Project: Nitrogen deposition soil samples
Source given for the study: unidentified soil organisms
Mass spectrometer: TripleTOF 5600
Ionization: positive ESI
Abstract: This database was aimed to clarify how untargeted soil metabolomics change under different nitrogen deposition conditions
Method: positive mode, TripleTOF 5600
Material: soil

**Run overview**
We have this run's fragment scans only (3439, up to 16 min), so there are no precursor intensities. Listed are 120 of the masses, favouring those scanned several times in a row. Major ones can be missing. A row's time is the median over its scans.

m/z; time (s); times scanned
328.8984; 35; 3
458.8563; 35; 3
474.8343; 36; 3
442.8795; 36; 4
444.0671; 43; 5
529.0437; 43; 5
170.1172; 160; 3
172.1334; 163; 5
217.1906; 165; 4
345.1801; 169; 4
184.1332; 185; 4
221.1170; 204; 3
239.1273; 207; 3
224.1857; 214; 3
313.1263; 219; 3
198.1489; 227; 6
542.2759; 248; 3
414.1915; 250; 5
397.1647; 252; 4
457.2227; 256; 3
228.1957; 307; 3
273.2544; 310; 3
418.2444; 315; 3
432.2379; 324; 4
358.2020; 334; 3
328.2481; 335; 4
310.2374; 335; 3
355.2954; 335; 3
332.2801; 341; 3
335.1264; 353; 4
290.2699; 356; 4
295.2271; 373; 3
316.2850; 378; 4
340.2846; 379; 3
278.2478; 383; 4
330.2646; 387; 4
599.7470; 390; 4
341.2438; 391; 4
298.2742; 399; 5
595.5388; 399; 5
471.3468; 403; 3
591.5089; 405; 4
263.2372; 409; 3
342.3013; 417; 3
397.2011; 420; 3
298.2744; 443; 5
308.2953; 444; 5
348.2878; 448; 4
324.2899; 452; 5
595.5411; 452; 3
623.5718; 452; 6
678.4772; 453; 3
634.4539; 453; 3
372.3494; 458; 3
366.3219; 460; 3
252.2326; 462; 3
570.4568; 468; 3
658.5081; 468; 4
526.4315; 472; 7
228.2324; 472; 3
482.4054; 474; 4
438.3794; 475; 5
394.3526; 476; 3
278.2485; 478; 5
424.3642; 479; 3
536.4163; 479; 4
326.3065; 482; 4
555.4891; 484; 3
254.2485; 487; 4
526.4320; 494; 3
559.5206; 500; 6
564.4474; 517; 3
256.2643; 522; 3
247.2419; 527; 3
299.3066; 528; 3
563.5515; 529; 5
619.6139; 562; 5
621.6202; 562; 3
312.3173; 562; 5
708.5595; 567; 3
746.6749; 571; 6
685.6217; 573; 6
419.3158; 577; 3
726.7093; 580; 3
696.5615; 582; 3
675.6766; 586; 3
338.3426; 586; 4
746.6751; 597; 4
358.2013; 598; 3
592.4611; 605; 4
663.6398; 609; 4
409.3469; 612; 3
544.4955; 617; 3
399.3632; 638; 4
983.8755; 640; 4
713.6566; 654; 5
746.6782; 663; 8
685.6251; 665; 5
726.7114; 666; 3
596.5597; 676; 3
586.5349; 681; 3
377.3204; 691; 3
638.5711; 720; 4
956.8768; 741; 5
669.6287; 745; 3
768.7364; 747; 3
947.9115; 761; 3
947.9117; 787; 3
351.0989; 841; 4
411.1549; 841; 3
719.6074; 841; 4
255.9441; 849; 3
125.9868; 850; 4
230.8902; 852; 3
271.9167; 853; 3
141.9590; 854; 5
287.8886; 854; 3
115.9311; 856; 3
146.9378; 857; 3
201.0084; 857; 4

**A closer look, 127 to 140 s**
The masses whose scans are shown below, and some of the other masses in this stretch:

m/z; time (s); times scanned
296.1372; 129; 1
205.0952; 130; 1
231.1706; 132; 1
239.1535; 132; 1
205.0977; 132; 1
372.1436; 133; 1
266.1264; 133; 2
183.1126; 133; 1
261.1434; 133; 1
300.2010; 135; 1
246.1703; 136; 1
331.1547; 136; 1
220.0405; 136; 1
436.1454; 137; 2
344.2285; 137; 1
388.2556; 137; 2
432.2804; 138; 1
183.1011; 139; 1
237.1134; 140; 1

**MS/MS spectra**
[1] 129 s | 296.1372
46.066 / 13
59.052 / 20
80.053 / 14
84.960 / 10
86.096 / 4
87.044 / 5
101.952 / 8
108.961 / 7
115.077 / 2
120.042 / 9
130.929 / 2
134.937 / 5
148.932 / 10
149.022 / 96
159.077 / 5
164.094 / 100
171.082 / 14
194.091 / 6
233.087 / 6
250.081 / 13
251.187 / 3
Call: Ion formula probably C12H18N5O4+. A better scan would help confirm this.
Peak formulas, by exact mass: 250.081 = C11H12N3O4+ | 194.091 = C9H12N3O2+ | 164.094 = C7H10N5+ | 159.077 = C6H11N2O3+ | 87.044 = C4H7O2+ | 46.066 = C2H8N+

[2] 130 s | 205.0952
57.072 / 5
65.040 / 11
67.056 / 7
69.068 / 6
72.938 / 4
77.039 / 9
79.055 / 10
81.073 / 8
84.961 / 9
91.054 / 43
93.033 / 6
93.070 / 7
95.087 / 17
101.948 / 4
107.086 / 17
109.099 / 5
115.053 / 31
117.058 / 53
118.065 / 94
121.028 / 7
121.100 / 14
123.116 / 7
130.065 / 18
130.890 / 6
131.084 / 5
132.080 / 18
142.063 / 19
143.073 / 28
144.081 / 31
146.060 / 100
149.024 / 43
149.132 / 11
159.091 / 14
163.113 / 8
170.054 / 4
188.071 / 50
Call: [M+H]+ of C11H12N2O2, probably Tryptophan, NC(Cc1c[nH]c2ccccc12)C(=O)O. Class: Indoles and derivatives.
Ranked candidates for C11H12N2O2 [M+H]+: Tryptophan, NC(Cc1c[nH]c2ccccc12)C(=O)O (0.80) | not listed (0.20)
Peak formulas, by exact mass: 188.071 = C11H10NO2+ | 159.091 = C10H11N2+ tryptophan immonium | 146.060 = C9H8NO+ | 144.081 = C10H10N+ | 132.080 = C9H10N+ (piece *Cc1c[nH]c2ccccc12) | 130.065 = C9H8N+ indolylmethyl (quinolinium) | 121.100 = C9H13+ | 121.028 = C7H5O2+ | 118.065 = C8H8N+ (piece *c1c[nH]c2ccccc12) | 115.053 = C9H7+ | 107.086 = C8H11+ | 95.087 = C7H11+ | 93.070 = C7H9+ | 93.033 = C6H5O+ | 91.054 = C7H7+ | 79.055 = C6H7+ | 77.039 = C6H5+ phenyl | 65.040 = C5H5+

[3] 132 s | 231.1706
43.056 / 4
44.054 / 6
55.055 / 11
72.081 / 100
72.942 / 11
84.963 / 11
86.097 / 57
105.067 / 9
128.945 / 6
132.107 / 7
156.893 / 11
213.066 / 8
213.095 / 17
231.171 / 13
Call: By mass alone: 86.097 C5H12N+, 72.081 C4H10N+, 55.055 C4H7+. Possible markers: 86.097 (leucine or isoleucine immonium). Candidate ion formulas, none certain: C11H23N2O3+ 0.42. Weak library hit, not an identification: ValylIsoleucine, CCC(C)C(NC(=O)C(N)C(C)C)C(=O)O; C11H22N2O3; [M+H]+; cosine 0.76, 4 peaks.

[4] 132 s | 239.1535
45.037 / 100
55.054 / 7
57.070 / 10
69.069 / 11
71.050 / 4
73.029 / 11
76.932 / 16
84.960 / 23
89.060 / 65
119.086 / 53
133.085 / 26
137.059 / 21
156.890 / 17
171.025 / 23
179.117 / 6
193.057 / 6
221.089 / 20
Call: By mass alone: 119.086 C9H11+, 89.060 C4H9O2+, 69.069 C5H9+, 57.070 C4H9+, 55.054 C4H7+. Possible markers: 89.060 (polyethylene glycol unit).

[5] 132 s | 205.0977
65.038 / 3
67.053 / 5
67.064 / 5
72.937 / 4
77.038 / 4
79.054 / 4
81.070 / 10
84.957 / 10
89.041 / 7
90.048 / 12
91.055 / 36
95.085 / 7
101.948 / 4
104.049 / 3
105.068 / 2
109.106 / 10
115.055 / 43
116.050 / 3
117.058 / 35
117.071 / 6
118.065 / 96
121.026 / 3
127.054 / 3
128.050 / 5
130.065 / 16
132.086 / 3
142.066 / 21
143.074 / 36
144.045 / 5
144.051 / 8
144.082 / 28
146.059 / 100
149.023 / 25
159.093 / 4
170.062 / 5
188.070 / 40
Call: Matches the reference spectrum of Tryptophan. Formula C11H12N2O2, ion [M+H]+, structure NC(Cc1c[nH]c2ccccc12)C(=O)O. Class: Organoheterocyclic compounds > Indoles and derivatives.
Peak formulas, by exact mass: 188.070 = C11H10NO2+ | 159.093 = C10H11N2+ tryptophan immonium | 146.059 = C9H8NO+ | 144.082 = C10H10N+ | 142.066 = C10H8N+ | 130.065 = C9H8N+ indolylmethyl (quinolinium) | 127.054 = C10H7+ | 118.065 = C8H8N+ (piece *c1c[nH]c2ccccc12) | 117.071 = C9H9+ | 115.055 = C9H7+ | 91.055 = C7H7+

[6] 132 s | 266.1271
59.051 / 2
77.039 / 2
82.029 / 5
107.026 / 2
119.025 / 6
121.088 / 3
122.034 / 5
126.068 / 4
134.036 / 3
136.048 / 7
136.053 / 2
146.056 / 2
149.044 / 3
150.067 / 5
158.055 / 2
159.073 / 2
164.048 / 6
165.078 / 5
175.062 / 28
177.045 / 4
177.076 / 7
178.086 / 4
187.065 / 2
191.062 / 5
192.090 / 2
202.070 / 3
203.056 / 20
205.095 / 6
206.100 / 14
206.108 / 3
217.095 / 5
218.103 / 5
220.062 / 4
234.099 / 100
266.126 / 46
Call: Ion C11H16N5O3+, likely [M+H]+ of C11H15N5O3; structure open.
Peak formulas, by exact mass: 266.126 = C11H16N5O3+ precursor | 234.099 = C10H12N5O2+ | 218.103 = C10H12N5O+ | 203.056 = C9H7N4O2+ | 177.076 = C8H9N4O+ | 175.062 = C8H7N4O+ | 165.078 = C7H9N4O+ | 150.067 = C7H8N3O+ | 82.029 = C4H4NO+

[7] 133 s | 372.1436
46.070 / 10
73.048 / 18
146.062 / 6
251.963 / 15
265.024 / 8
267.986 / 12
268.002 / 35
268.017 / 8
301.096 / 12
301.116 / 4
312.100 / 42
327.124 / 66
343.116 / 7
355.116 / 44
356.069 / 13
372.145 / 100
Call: Losses from the precursor: NH3 to 355.116, CH3NO to 327.124. Candidate ion formulas, none certain: C20H22NO6+ 0.76. If C20H22NO6+: fragments: 355.116 C20H19O6+, 343.116 C19H19O6+, 327.124 C19H19O5+.

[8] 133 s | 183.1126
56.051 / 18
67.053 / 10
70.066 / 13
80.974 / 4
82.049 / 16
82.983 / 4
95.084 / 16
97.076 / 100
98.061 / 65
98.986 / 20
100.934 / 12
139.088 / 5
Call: Composition C9H15N2O2+; not identified further.
Peak formulas, by exact mass: 139.088 = C7H11N2O+ | 98.061 = C5H8NO+ | 97.076 = C5H9N2+ | 95.084 = C7H11+ | 70.066 = C4H8N+ | 67.053 = C5H7+

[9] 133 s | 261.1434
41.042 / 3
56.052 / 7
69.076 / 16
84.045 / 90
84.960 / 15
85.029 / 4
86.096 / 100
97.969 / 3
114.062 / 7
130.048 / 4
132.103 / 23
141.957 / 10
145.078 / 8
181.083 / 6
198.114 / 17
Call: [M+H]+ of C11H20N2O5; a weak lead is gamma-Glutamylleucine, CC(C)CC(NC(=O)CCC(N)C(=O)O)C(=O)O or something close to it. Class: Carboxylic acids and derivatives.
Peak formulas, by exact mass: 198.114 = C10H16NO3+ | 181.083 = C5H13N2O5+ | 145.078 = C9H9N2+ | 132.103 = C6H14NO2+ | 86.096 = C5H12N+ | 85.029 = C4H5O2+ | 84.045 = C4H6NO+

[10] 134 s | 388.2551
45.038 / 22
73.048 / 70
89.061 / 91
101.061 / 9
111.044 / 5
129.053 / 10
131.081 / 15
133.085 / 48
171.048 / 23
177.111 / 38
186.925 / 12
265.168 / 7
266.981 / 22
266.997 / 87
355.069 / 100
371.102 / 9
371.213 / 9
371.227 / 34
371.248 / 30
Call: Ion formula probably C16H38NO9+. A better scan would help confirm this.

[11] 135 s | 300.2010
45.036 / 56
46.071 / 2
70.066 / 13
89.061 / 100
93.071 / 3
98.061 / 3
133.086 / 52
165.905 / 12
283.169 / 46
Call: [M+NH4]+ of C12H26O7, probably Hexaethylene glycol, OCCOCCOCCOCCOCCOCCO.
Ranked candidates for C12H26O7 [M+NH4]+: Hexaethylene glycol, OCCOCCOCCOCCOCCOCCO (0.89) | not listed (0.11)
Peak formulas, by exact mass: 133.086 = C6H13O3+ (piece *CCOCCOCCO) | 89.061 = C4H9O2+ (piece *CCOCCO)

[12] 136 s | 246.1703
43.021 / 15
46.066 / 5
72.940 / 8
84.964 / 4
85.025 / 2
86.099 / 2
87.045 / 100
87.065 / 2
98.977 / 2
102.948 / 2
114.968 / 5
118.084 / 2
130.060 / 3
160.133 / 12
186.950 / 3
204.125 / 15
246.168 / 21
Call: Losses from the precursor: C3H6 to 204.125. Candidate ion formulas, none certain: C12H24NO4+ 0.53. If C12H24NO4+: assigned ions: 204.125 C9H18NO4+, 160.133 C8H18NO2+, 87.045 C4H7O2+, 46.066 C2H8N+.

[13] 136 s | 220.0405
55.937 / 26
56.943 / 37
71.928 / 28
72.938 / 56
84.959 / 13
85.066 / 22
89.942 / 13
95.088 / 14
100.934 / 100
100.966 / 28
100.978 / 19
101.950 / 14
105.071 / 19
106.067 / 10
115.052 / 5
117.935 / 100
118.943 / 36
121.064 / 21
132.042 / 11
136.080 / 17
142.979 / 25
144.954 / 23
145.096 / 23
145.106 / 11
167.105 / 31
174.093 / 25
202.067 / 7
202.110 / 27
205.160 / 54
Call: Reads as inorganic or metal-containing ion. A better scan would help confirm this.

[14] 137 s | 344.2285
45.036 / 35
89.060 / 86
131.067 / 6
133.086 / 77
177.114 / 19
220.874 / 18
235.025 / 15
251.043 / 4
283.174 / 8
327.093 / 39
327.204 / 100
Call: [M+NH4]+ of C14H30O8, probably heptaethylene glycol, OCCOCCOCCOCCOCCOCCOCCO. Class: Organooxygen compounds.
Ranked candidates for C14H30O8 [M+NH4]+: heptaethylene glycol, OCCOCCOCCOCCOCCOCCOCCO (0.82) | not listed (0.18)
Peak formulas, by exact mass: 327.204 = C14H31O8+ | 283.174 = C12H27O7+ (piece *OCCOCCOCCOCCOCCOCCO) | 177.114 = C8H17O4+ (piece *CCOCCOCCOCCO) | 133.086 = C6H13O3+ (piece *CCOCCOCCO) | 89.060 = C4H9O2+ (piece *CCOCCO)

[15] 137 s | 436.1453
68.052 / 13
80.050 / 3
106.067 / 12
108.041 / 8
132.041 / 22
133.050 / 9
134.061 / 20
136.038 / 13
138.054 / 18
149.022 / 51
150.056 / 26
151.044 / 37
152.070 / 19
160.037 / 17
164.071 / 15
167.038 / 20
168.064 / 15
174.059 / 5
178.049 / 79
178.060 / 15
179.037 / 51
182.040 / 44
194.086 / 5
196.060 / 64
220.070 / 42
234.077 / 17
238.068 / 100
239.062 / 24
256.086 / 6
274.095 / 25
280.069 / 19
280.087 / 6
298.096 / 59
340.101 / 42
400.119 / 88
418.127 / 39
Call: Ion C17H26NO12+, likely [M+H]+ of C17H25NO12; structure open. A better scan would help confirm this.
Ranked candidates for C17H25NO12 [M+H]+: CC(=O)NC1C(O)CC(O)(C(=O)O)OC1C(OC(C)=O)C(COC(C)=O)OC(C)=O (0.09) | CC(=O)NC1C(OC(C)=O)CC(O)(C(=O)O)OC1C(OC(C)=O)C(O)COC(C)=O (0.03) | not listed (0.88)
Peak formulas, by exact mass: 298.096 = C13H16NO7+ | 280.069 = C9H14NO9+ | 274.095 = C11H16NO7+ | 234.077 = C12H12NO4+ | 196.060 = C9H10NO4+ | 178.049 = C9H8NO3+ | 164.071 = C9H10NO2+ | 152.070 = C8H10NO2+ | 150.056 = C8H8NO2+ | 138.054 = C7H8NO2+ | 134.061 = C8H8NO+ | 133.050 = C5H9O4+

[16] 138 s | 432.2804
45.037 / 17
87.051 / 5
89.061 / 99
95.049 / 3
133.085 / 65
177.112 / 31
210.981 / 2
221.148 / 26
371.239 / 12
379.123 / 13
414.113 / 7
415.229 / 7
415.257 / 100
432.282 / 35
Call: [M+NH4]+ of C18H38O10, probably Nonaethylene glycol, OCCOCCOCCOCCOCCOCCOCCOCCOCCO. Class: Organooxygen compounds.
Ranked candidates for C18H38O10 [M+NH4]+: Nonaethylene glycol, OCCOCCOCCOCCOCCOCCOCCOCCOCCO (0.77) | not listed (0.23)
Peak formulas, by exact mass: 432.282 = C18H42NO10+ precursor | 415.257 = C18H39O10+ | 177.112 = C8H17O4+ (piece *CCOCCOCCOCCO) | 133.085 = C6H13O3+ (piece *CCOCCOCCO) | 89.061 = C4H9O2+ (piece *CCOCCO)

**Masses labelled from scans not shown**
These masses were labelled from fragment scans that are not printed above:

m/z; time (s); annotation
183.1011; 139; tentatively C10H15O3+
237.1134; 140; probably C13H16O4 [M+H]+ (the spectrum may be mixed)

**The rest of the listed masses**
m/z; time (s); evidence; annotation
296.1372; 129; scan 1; tentatively C12H18N5O4+
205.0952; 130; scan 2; likely Tryptophan, C11H12N2O2 [M+H]+
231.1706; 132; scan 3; unknown
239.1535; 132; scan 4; unknown
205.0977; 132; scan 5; putatively Tryptophan, C11H12N2O2 [M+H]+
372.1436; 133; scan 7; unknown
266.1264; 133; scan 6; probably C11H15N5O3 [M+H]+
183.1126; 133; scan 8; C9H15N2O2+
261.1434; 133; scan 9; tentatively gamma-Glutamylleucine or an isomer, C11H20N2O5 [M+H]+
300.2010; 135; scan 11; likely Hexaethylene glycol, C12H26O7 [M+NH4]+, usually a lab contaminant
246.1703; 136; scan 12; unknown
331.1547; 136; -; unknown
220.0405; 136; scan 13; probably an inorganic or metal-containing ion
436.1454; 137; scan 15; probably C17H25NO12 [M+H]+
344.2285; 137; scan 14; likely heptaethylene glycol, C14H30O8 [M+NH4]+, usually a lab contaminant
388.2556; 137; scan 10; tentatively C16H38NO9+
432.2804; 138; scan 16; likely Nonaethylene glycol, C18H38O10 [M+NH4]+, usually a lab contaminant